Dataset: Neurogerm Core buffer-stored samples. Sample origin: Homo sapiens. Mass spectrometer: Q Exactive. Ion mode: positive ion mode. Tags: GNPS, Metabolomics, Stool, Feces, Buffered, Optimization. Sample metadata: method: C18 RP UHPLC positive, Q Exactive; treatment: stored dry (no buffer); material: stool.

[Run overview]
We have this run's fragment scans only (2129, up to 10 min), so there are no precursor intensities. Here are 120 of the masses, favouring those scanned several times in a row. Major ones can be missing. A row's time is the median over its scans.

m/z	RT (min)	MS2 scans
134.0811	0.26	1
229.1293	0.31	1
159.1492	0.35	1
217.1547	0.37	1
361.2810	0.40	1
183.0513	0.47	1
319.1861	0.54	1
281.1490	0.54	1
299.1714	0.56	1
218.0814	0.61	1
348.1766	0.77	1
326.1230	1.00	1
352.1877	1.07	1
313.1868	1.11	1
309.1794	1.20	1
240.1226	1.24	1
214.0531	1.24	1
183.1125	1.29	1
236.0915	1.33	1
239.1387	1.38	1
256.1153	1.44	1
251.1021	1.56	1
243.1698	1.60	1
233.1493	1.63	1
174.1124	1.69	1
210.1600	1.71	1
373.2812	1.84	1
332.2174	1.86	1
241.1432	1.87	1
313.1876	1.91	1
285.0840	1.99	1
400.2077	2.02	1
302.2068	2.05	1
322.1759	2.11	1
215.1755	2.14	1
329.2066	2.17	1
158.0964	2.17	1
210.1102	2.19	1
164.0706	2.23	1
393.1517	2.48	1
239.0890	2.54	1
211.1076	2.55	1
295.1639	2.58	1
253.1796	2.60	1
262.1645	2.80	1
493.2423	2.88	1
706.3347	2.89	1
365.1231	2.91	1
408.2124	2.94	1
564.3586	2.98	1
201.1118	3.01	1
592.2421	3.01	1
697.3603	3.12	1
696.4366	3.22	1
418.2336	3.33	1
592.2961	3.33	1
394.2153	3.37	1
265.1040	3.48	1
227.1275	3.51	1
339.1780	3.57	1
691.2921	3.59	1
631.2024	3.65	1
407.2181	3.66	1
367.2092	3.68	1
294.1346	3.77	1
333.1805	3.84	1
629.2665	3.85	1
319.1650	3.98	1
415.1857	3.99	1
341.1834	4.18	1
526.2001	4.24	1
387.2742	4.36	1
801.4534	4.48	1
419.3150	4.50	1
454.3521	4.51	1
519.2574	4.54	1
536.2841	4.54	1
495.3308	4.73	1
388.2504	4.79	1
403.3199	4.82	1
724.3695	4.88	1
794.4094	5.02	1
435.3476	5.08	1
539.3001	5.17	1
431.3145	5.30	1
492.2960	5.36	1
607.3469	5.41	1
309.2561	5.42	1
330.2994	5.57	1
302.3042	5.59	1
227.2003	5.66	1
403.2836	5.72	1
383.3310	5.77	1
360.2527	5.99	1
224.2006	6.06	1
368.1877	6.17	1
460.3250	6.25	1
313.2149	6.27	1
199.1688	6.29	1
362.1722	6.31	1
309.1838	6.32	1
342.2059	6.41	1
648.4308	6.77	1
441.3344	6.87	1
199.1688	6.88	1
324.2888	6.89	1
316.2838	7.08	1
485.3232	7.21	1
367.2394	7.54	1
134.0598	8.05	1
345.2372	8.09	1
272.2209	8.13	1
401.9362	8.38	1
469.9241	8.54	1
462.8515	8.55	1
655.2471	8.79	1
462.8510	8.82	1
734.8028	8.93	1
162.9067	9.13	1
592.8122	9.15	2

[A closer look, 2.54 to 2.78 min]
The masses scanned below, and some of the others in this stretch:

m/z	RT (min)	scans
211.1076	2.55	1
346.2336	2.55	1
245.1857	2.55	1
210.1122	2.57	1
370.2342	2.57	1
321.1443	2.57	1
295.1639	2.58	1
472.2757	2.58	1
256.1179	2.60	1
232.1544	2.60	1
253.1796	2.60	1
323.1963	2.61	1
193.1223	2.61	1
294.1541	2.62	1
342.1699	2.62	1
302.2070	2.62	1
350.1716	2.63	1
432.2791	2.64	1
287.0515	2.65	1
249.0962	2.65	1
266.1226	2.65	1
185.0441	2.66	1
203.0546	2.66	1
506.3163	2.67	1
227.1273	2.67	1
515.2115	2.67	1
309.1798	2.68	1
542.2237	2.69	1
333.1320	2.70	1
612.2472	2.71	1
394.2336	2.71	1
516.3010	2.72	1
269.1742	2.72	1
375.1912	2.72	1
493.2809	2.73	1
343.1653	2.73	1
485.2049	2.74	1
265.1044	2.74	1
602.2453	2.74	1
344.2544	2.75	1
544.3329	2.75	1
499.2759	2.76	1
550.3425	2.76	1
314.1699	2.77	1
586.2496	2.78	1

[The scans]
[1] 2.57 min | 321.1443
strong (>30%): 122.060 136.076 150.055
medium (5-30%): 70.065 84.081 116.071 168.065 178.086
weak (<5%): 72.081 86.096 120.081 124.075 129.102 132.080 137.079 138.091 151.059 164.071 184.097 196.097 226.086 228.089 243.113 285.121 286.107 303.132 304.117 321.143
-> Tentative composition C16H21N2O5+.
Peak assignments: m/z 70.065 C4H8N+ | m/z 84.081 C5H10N+ | m/z 86.096 C5H12N+ | m/z 116.071 C5H10NO2+ | m/z 122.060 C7H8NO+ | m/z 136.076 C8H10NO+ | m/z 150.055 C8H8NO2+ | m/z 168.065 C8H10NO3+ | m/z 178.086 C10H12NO2+ | m/z 243.113 C14H15N2O2+ (loss of C2H6O3) | m/z 321.143 C16H21N2O5+ (precursor)
Possible structures for C16H20N2O5 [M+H]+ (probability): CC1=C(O)C(=CO)C(CO)=CN1Cc1cnc(C)c(O)c1CO: 7% | Cc1ncc(Cc2nc(C)c(O)c(CO)c2CO)c(CO)c1O: 4% | Cc1ncc(CO)c(Cc2nc(C)c(O)c(CO)c2CO)c1O: 4% | CC1=C(O)C(=CO)C(CO)=CN1Cc1c(CO)cnc(C)c1O: 3% | none of these: 82%

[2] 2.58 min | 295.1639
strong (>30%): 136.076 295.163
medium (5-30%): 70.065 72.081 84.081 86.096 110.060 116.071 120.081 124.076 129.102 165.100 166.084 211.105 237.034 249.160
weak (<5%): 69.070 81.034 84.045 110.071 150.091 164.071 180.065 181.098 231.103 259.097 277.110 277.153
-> Likely formula C15H22N2O4 ([M+H]+, ion C15H23N2O4+).
Peak assignments: m/z 69.070 C5H9+ | m/z 70.065 C4H8N+ | m/z 72.081 C4H10N+ | m/z 81.034 C5H5O+ | m/z 84.045 C4H6NO+ | m/z 84.081 C5H10N+ | m/z 86.096 C5H12N+ | m/z 110.060 C6H8NO+ | m/z 116.071 C5H10NO2+ | m/z 120.081 C8H10N+ | m/z 124.076 C7H10NO+ | m/z 129.102 C6H13N2O+ | m/z 136.076 C8H10NO+ | m/z 150.091 C9H12NO+ | m/z 164.071 C9H10NO2+ | m/z 180.065 C9H10NO3+ | m/z 181.098 C9H13N2O2+ | m/z 249.160 C14H21N2O2+ (loss of CH2O2) | m/z 277.153 C15H21N2O3+ (loss of H2O) | m/z 295.163 C15H23N2O4+ (precursor)

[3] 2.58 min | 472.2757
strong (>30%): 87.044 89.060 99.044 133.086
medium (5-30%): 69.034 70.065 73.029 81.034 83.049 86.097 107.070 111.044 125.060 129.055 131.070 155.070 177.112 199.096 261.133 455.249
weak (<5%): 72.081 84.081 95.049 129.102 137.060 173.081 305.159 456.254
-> Likely formula C20H38O11 ([M+NH4]+, ion C20H42NO11+).
Peak assignments: m/z 69.034 C4H5O+ | m/z 73.029 C3H5O2+ | m/z 81.034 C5H5O+ | m/z 83.049 C5H7O+ | m/z 87.044 C4H7O2+ | m/z 89.060 C4H9O2+ | m/z 95.049 C6H7O+ | m/z 99.044 C5H7O2+ | m/z 107.070 C4H11O3+ | m/z 111.044 C6H7O2+ | m/z 125.060 C7H9O2+ | m/z 129.055 C6H9O3+ | m/z 131.070 C6H11O3+ | m/z 133.086 C6H13O3+ | m/z 137.060 C8H9O2+ | m/z 155.070 C8H11O3+ | m/z 173.081 C8H13O4+ | m/z 177.112 C8H17O4+ | m/z 199.096 C10H15O4+ | m/z 455.249 C20H39O11+ (loss of NH3)
Possible structures for C20H38O11 [M+NH4]+ (probability): OCCOCCOCCOCCOC1COC2C(OCCOCCOCCO)COC12 (in silico): 12% | OCCOCCOCCOCCOC=COC=COCCOCCOCCOCCO (in silico): 3% | none of these: 85%

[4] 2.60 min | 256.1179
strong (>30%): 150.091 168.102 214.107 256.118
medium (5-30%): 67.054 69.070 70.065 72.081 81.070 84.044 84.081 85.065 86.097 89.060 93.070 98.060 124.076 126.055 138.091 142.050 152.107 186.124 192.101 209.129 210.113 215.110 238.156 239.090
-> Likely formula C12H17NO5 ([M+H]+, ion C12H18NO5+). Class: Carboxylic acids and derivatives.
Peak assignments: m/z 67.054 C5H7+ | m/z 69.070 C5H9+ | m/z 70.065 C4H8N+ | m/z 72.081 C4H10N+ | m/z 81.070 C6H9+ | m/z 84.044 C4H6NO+ | m/z 84.081 C5H10N+ | m/z 85.065 C5H9O+ | m/z 86.097 C5H12N+ | m/z 89.060 C4H9O2+ | m/z 93.070 C7H9+ | m/z 98.060 C5H8NO+ | m/z 124.076 C7H10NO+ | m/z 126.055 C6H8NO2+ | m/z 138.091 C8H12NO+ | m/z 142.050 C6H8NO3+ | m/z 150.091 C9H12NO+ | m/z 152.107 C9H14NO+ | m/z 168.102 C9H14NO2+ (loss of C3H4O3) | m/z 192.101 C11H14NO2+ (loss of CH2O2 + H2O) | m/z 210.113 C11H16NO3+ (loss of CH2O2) | m/z 214.107 C10H16NO4+ (loss of C2H2O) | m/z 239.090 C12H15O5+ (loss of NH3) | m/z 256.118 C12H18NO5+ (precursor)

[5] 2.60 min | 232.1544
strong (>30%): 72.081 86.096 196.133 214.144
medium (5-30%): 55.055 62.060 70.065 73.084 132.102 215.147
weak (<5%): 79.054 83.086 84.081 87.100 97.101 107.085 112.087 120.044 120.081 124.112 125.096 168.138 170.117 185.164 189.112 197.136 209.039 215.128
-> Ion formula C11H22NO4+; adduct and structure open.
Peak assignments: m/z 55.055 C4H7+ | m/z 62.060 C2H8NO+ | m/z 70.065 C4H8N+ | m/z 72.081 C4H10N+ | m/z 86.096 C5H12N+ | m/z 97.101 C7H13+ | m/z 132.102 C6H14NO2+ | m/z 196.133 C11H18NO2+ (loss of 2 H2O) | m/z 214.144 C11H20NO3+ (loss of H2O)

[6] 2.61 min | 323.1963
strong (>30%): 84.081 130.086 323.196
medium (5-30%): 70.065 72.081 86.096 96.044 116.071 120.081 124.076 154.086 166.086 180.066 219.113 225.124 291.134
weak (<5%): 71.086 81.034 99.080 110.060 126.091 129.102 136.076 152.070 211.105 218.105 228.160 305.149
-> Formula only (level 4): C17H26N2O4, [M+H]+.
Peak assignments: m/z 70.065 C4H8N+ | m/z 71.086 C5H11+ | m/z 72.081 C4H10N+ | m/z 81.034 C5H5O+ | m/z 84.081 C5H10N+ | m/z 86.096 C5H12N+ | m/z 96.044 C5H6NO+ | m/z 99.080 C6H11O+ | m/z 110.060 C6H8NO+ | m/z 116.071 C5H10NO2+ | m/z 120.081 C8H10N+ | m/z 124.076 C7H10NO+ | m/z 126.091 C7H12NO+ | m/z 129.102 C6H13N2O+ | m/z 130.086 C6H12NO2+ | m/z 136.076 C8H10NO+ | m/z 152.070 C8H10NO2+ | m/z 154.086 C8H12NO2+ | m/z 166.086 C9H12NO2+ | m/z 180.066 C9H10NO3+ | m/z 219.113 C12H15N2O2+ | m/z 225.124 C11H17N2O3+ (loss of C6H10O) | m/z 228.160 C12H22NO3+ (loss of C5H5NO) | m/z 323.196 C17H27N2O4+ (precursor)

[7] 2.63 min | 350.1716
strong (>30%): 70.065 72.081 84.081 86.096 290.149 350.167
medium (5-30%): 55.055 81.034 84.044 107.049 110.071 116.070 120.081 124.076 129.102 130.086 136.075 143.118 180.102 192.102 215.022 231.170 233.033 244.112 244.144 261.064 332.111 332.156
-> Tentative composition C17H24N3O5+.
Peak assignments: m/z 55.055 C4H7+ | m/z 70.065 C4H8N+ | m/z 72.081 C4H10N+ | m/z 81.034 C5H5O+ | m/z 84.044 C4H6NO+ | m/z 84.081 C5H10N+ | m/z 86.096 C5H12N+ | m/z 107.049 C7H7O+ | m/z 110.071 C5H8N3+ | m/z 116.070 C5H10NO2+ | m/z 120.081 C8H10N+ | m/z 124.076 C7H10NO+ | m/z 129.102 C6H13N2O+ | m/z 130.086 C6H12NO2+ | m/z 136.075 C8H10NO+ | m/z 143.118 C7H15N2O+ | m/z 180.102 C10H14NO2+ | m/z 192.102 C11H14NO2+ | m/z 244.144 C14H18N3O+ | m/z 261.064 C13H11NO5+• | m/z 290.149 C15H20N3O3+ (loss of C2H4O2)

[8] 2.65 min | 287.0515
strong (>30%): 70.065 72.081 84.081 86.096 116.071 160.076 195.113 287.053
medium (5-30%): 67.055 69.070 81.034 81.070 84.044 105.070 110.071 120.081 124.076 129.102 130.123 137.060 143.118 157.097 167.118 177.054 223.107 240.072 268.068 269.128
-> By mass alone: 105.070 C8H9+, 86.096 C5H12N+, 84.081 C5H10N+, 84.044 C4H6NO+, 81.070 C6H9+, 81.034 C5H5O+, 72.081 C4H10N+, 70.065 C4H8N+, 69.070 C5H9+, 67.055 C5H7+. Formula candidates: C11H15N2O3S2+, score 0.25.

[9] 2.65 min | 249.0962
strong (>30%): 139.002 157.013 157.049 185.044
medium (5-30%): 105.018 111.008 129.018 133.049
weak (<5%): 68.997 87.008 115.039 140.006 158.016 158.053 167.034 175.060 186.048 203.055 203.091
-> Likely formula C10H16O7 ([M+H]+, ion C10H17O7+). Class: Carboxylic acids and derivatives.
Peak assignments: m/z 105.018 C3H5O4+ | m/z 111.008 C5H3O3+ | m/z 115.039 C5H7O3+ | m/z 129.018 C5H5O4+ | m/z 133.049 C5H9O4+ | m/z 157.049 C7H9O4+ (loss of C3H8O3) | m/z 185.044 C8H9O5+

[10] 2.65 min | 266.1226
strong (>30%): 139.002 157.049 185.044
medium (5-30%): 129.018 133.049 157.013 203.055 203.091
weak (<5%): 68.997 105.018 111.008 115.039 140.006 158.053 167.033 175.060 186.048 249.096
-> Comes out with scan 9, and together they fit one molecule, C10H16O7, as [M+H]+ there and [M+NH4]+ here. The ion is then C10H20NO7+.
Peak assignments: m/z 105.018 C3H5O4+ | m/z 129.018 C5H5O4+ | m/z 133.049 C5H9O4+ | m/z 157.049 C7H9O4+ | m/z 175.060 C7H11O5+ (loss of C3H9NO2) | m/z 185.044 C8H9O5+ | m/z 203.055 C8H11O6+ | m/z 203.091 C9H15O5+ (loss of CH5NO2)
Possible structures for C10H16O7 [M+NH4]+ (probability): CCOC(=O)CC(O)(CC(=O)OCC)C(=O)O: 24% | 5-ethoxy-3-ethoxycarbonyl-3-hydroxy-5-oxopentanoic acid, CCOC(=O)CC(O)(CC(=O)O)C(=O)OCC: 18% | 2-ethoxy-3-(2-ethoxy-2-oxoethyl)butanedioic acid, CCOC(=O)CC(C(=O)O)C(OCC)C(=O)O: 4% | 2-ethoxy-2-(2-ethoxy-2-oxoethyl)butanedioic acid, CCOC(=O)CC(CC(=O)O)(OCC)C(=O)O: 3% | none of these: 51%

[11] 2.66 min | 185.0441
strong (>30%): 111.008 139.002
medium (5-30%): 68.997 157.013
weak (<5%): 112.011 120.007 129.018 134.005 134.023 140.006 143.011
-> Ion formula C8H9O5+; adduct and structure open.
Peak assignments: m/z 68.997 C3HO2+ | m/z 111.008 C5H3O3+ (loss of C3H6O2) | m/z 157.013 C6H5O5+ (loss of C2H4)

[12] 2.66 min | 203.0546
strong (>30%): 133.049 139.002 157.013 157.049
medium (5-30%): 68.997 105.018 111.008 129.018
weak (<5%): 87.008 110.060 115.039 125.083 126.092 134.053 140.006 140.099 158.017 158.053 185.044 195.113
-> Likely formula C8H10O6 ([M+H]+, ion C8H11O6+).
Peak assignments: m/z 68.997 C3HO2+ | m/z 105.018 C3H5O4+ (loss of C5H6O2) | m/z 111.008 C5H3O3+ (loss of C3H8O3) | m/z 129.018 C5H5O4+ (loss of C3H6O2) | m/z 133.049 C5H9O4+ (loss of C3H2O2) | m/z 157.013 C6H5O5+ (loss of C2H6O) | m/z 157.049 C7H9O4+ (loss of CH2O2) | m/z 185.044 C8H9O5+ (loss of H2O)
Possible structures for C8H10O6 [M+H]+ (probability): Ethyl aconitate, CCOC(=O)C=C(CC(=O)O)C(=O)O: 24% | 3-ethoxycarbonylpent-2-enedioic acid, CCOC(=O)C(=CC(=O)O)CC(=O)O: 5% | CCOC(=O)CC(=O)CC(=O)C(=O)O (in silico): 5% | 2-(3-ethoxy-3-oxopropylidene)propanedioic acid, CCOC(=O)CC=C(C(=O)O)C(=O)O: 3% | none of these: 63%

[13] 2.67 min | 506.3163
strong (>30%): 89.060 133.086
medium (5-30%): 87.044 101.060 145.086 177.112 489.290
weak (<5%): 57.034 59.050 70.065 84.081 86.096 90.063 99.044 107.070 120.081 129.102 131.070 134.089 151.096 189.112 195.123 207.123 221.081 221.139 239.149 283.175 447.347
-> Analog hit: undecaethylene glycol | OCCOCCOCCOCCOCCOCCOCCOCCOCCOCCOCCO | [M+NH4]+ | delta -14.0157 | -CH2. Ion C21H48NO12+, neutral C21H44O12. Most simply one CH2 fewer (demethylated form or lower homolog), position undetermined. The formula is firmer than the structure.
Peak assignments: m/z 59.050 C3H7O+ | m/z 87.044 C4H7O2+ | m/z 89.060 C4H9O2+ | m/z 131.070 C6H11O3+ | m/z 133.086 C6H13O3+ | m/z 177.112 C8H17O4+ | m/z 207.123 C9H19O5+ | m/z 221.139 C10H21O5+ | m/z 489.290 C21H45O12+ (loss of NH3)

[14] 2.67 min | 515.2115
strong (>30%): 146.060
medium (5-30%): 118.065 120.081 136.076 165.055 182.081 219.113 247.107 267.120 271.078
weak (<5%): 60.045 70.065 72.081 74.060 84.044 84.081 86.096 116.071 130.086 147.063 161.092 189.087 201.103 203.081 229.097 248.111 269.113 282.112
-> By mass alone: 136.076 C8H10NO+, 120.081 C8H10N+, 118.065 C8H8N+.

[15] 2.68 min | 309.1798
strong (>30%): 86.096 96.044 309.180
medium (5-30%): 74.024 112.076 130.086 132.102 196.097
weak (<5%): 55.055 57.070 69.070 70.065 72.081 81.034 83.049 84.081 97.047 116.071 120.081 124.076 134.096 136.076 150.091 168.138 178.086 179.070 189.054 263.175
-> Tentative composition C16H25N2O4+. Class: Carboxylic acids and derivatives.
Peak assignments: m/z 55.055 C4H7+ | m/z 57.070 C4H9+ | m/z 70.065 C4H8N+ | m/z 74.024 C2H4NO2+ | m/z 83.049 C5H7O+ | m/z 84.081 C5H10N+ | m/z 86.096 C5H12N+ | m/z 96.044 C5H6NO+ | m/z 112.076 C6H10NO+ | m/z 130.086 C6H12NO2+ | m/z 132.102 C6H14NO2+ | m/z 136.076 C8H10NO+ | m/z 179.070 C10H11O3+ | m/z 196.097 C10H14NO3+ | m/z 263.175 C15H23N2O2+ (loss of CH2O2) | m/z 309.180 C16H25N2O4+ (precursor)

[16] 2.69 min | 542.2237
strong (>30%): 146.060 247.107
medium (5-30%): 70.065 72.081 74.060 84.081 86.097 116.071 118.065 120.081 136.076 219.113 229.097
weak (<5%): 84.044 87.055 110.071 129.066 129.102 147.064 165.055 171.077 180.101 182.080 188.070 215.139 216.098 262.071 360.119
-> By mass alone: 136.076 C8H10NO+, 120.081 C8H10N+, 118.065 C8H8N+, 116.071 C5H10NO2+, 86.097 C5H12N+, 84.081 C5H10N+, 74.060 C3H8NO+, 72.081 C4H10N+, 70.065 C4H8N+.

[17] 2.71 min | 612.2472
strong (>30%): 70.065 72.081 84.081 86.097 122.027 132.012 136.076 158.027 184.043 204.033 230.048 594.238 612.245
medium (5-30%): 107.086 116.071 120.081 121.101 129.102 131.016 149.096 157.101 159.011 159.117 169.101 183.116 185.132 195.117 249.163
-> Losses from the precursor: H2O to 594.238. By mass alone: 169.101 C13H13+, 159.117 C12H15+, 157.101 C12H13+, 149.096 C10H13O+, 136.076 C8H10NO+, 129.102 C6H13N2O+, 121.101 C9H13+, 120.081 C8H10N+, 116.071 C5H10NO2+, 107.086 C8H11+, 86.097 C5H12N+, 84.081 C5H10N+, 72.081 C4H10N+, 70.065 C4H8N+. Formula candidates: C35H35FN3O6+, score 0.46; C36H33F3N3O3+, score 0.46.

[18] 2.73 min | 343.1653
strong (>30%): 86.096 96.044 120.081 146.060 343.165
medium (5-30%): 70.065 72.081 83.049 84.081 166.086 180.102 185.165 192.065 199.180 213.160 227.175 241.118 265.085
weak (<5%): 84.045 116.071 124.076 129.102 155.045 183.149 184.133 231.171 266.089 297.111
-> Best formula C19H22N2O4 as [M+H]+; not identified further.
Peak assignments: m/z 70.065 C4H8N+ | m/z 72.081 C4H10N+ | m/z 83.049 C5H7O+ | m/z 84.081 C5H10N+ | m/z 86.096 C5H12N+ | m/z 96.044 C5H6NO+ | m/z 116.071 C5H10NO2+ | m/z 120.081 C8H10N+ | m/z 124.076 C7H10NO+ | m/z 146.060 C9H8NO+ | m/z 155.045 C6H7N2O3+ | m/z 166.086 C9H12NO2+ | m/z 180.102 C10H14NO2+ | m/z 184.133 C10H18NO2+ | m/z 192.065 C10H10NO3+ | m/z 241.118 C11H17N2O4+ | m/z 265.085 C17H13O3+ | m/z 297.111 C18H17O4+ (loss of CH6N2) | m/z 343.165 C19H23N2O4+ (precursor)

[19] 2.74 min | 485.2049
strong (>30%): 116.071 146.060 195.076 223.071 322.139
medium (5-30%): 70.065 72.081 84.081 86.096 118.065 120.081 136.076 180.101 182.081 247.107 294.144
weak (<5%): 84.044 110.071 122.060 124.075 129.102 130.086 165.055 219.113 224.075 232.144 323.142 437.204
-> By mass alone: 136.076 C8H10NO+, 120.081 C8H10N+, 118.065 C8H8N+, 116.071 C5H10NO2+, 86.096 C5H12N+, 84.081 C5H10N+, 72.081 C4H10N+, 70.065 C4H8N+.

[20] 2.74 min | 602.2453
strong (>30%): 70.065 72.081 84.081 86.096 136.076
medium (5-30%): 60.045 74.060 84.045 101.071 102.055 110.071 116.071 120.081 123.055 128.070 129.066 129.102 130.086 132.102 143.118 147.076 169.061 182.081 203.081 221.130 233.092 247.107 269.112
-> By mass alone: 169.061 C7H9N2O3+, 147.076 C5H11N2O3+, 143.118 C7H15N2O+, 136.076 C8H10NO+, 132.102 C6H14NO2+, 129.066 C5H9N2O2+, 123.055 C6H7N2O+, 120.081 C8H10N+, 116.071 C5H10NO2+, 102.055 C4H8NO2+, 101.071 C4H9N2O+, 86.096 C5H12N+, 84.081 C5H10N+, 84.045 C4H6NO+, 74.060 C3H8NO+, 72.081 C4H10N+, 70.065 C4H8N+, 60.045 C2H6NO+.

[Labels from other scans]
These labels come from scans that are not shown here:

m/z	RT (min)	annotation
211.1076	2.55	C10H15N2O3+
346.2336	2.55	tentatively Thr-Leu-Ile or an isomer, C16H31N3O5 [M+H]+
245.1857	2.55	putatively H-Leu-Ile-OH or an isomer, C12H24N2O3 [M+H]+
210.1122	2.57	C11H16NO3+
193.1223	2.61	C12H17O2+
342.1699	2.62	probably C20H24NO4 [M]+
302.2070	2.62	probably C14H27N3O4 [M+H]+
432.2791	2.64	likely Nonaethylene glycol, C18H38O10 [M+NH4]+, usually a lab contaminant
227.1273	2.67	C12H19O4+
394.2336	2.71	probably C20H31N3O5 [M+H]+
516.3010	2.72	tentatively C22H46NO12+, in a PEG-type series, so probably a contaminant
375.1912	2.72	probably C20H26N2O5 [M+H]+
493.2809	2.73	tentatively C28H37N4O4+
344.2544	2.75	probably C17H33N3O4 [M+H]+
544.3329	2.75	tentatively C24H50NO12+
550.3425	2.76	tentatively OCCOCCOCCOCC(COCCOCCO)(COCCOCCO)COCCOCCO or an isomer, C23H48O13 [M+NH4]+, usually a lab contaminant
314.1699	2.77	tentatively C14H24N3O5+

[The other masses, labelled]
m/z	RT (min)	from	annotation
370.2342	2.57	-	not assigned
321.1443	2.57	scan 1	tentatively C16H21N2O5+
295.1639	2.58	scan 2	probably C15H22N2O4 [M+H]+
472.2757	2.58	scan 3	probably C20H38O11 [M+NH4]+, in a PEG-type series, so probably a contaminant
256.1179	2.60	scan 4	probably C12H17NO5 [M+H]+
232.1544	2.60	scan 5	C11H22NO4+
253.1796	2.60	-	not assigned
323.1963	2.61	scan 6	probably C17H26N2O4 [M+H]+
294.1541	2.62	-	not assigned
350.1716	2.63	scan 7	tentatively C17H24N3O5+
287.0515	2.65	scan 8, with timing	probably [M+K]+ of the molecule that gives 249.0962 (C10H16O7)
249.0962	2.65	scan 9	probably C10H16O7 [M+H]+
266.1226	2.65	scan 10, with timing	probably [M+NH4]+ of the molecule that gives 249.0962 (C10H16O7)
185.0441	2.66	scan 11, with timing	probably [M+H-H2O]+ of the molecule that gives 203.0546 (C8H10O6)
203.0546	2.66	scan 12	probably C8H10O6 [M+H]+
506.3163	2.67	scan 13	probably C21H44O12 [M+NH4]+, in a PEG-type series, so probably a contaminant
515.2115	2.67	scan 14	not assigned
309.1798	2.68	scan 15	tentatively C16H25N2O4+
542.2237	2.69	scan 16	not assigned
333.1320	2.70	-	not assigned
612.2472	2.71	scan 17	not assigned
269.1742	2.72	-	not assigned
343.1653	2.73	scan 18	probably C19H22N2O4 [M+H]+
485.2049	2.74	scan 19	not assigned
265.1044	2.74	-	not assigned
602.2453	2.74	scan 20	not assigned
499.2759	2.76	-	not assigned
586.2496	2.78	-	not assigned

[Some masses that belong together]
- At 2.65 min, 3 masses probably come from one molecule, C10H16O7: 249.0962 [M+H]+, 266.1226 [M+NH4]+ and 287.0515 [M+K]+.
- At 2.66 min, 2 masses probably come from one molecule, C8H10O6: 203.0546 [M+H]+ and 185.0441 [M+H-H2O]+.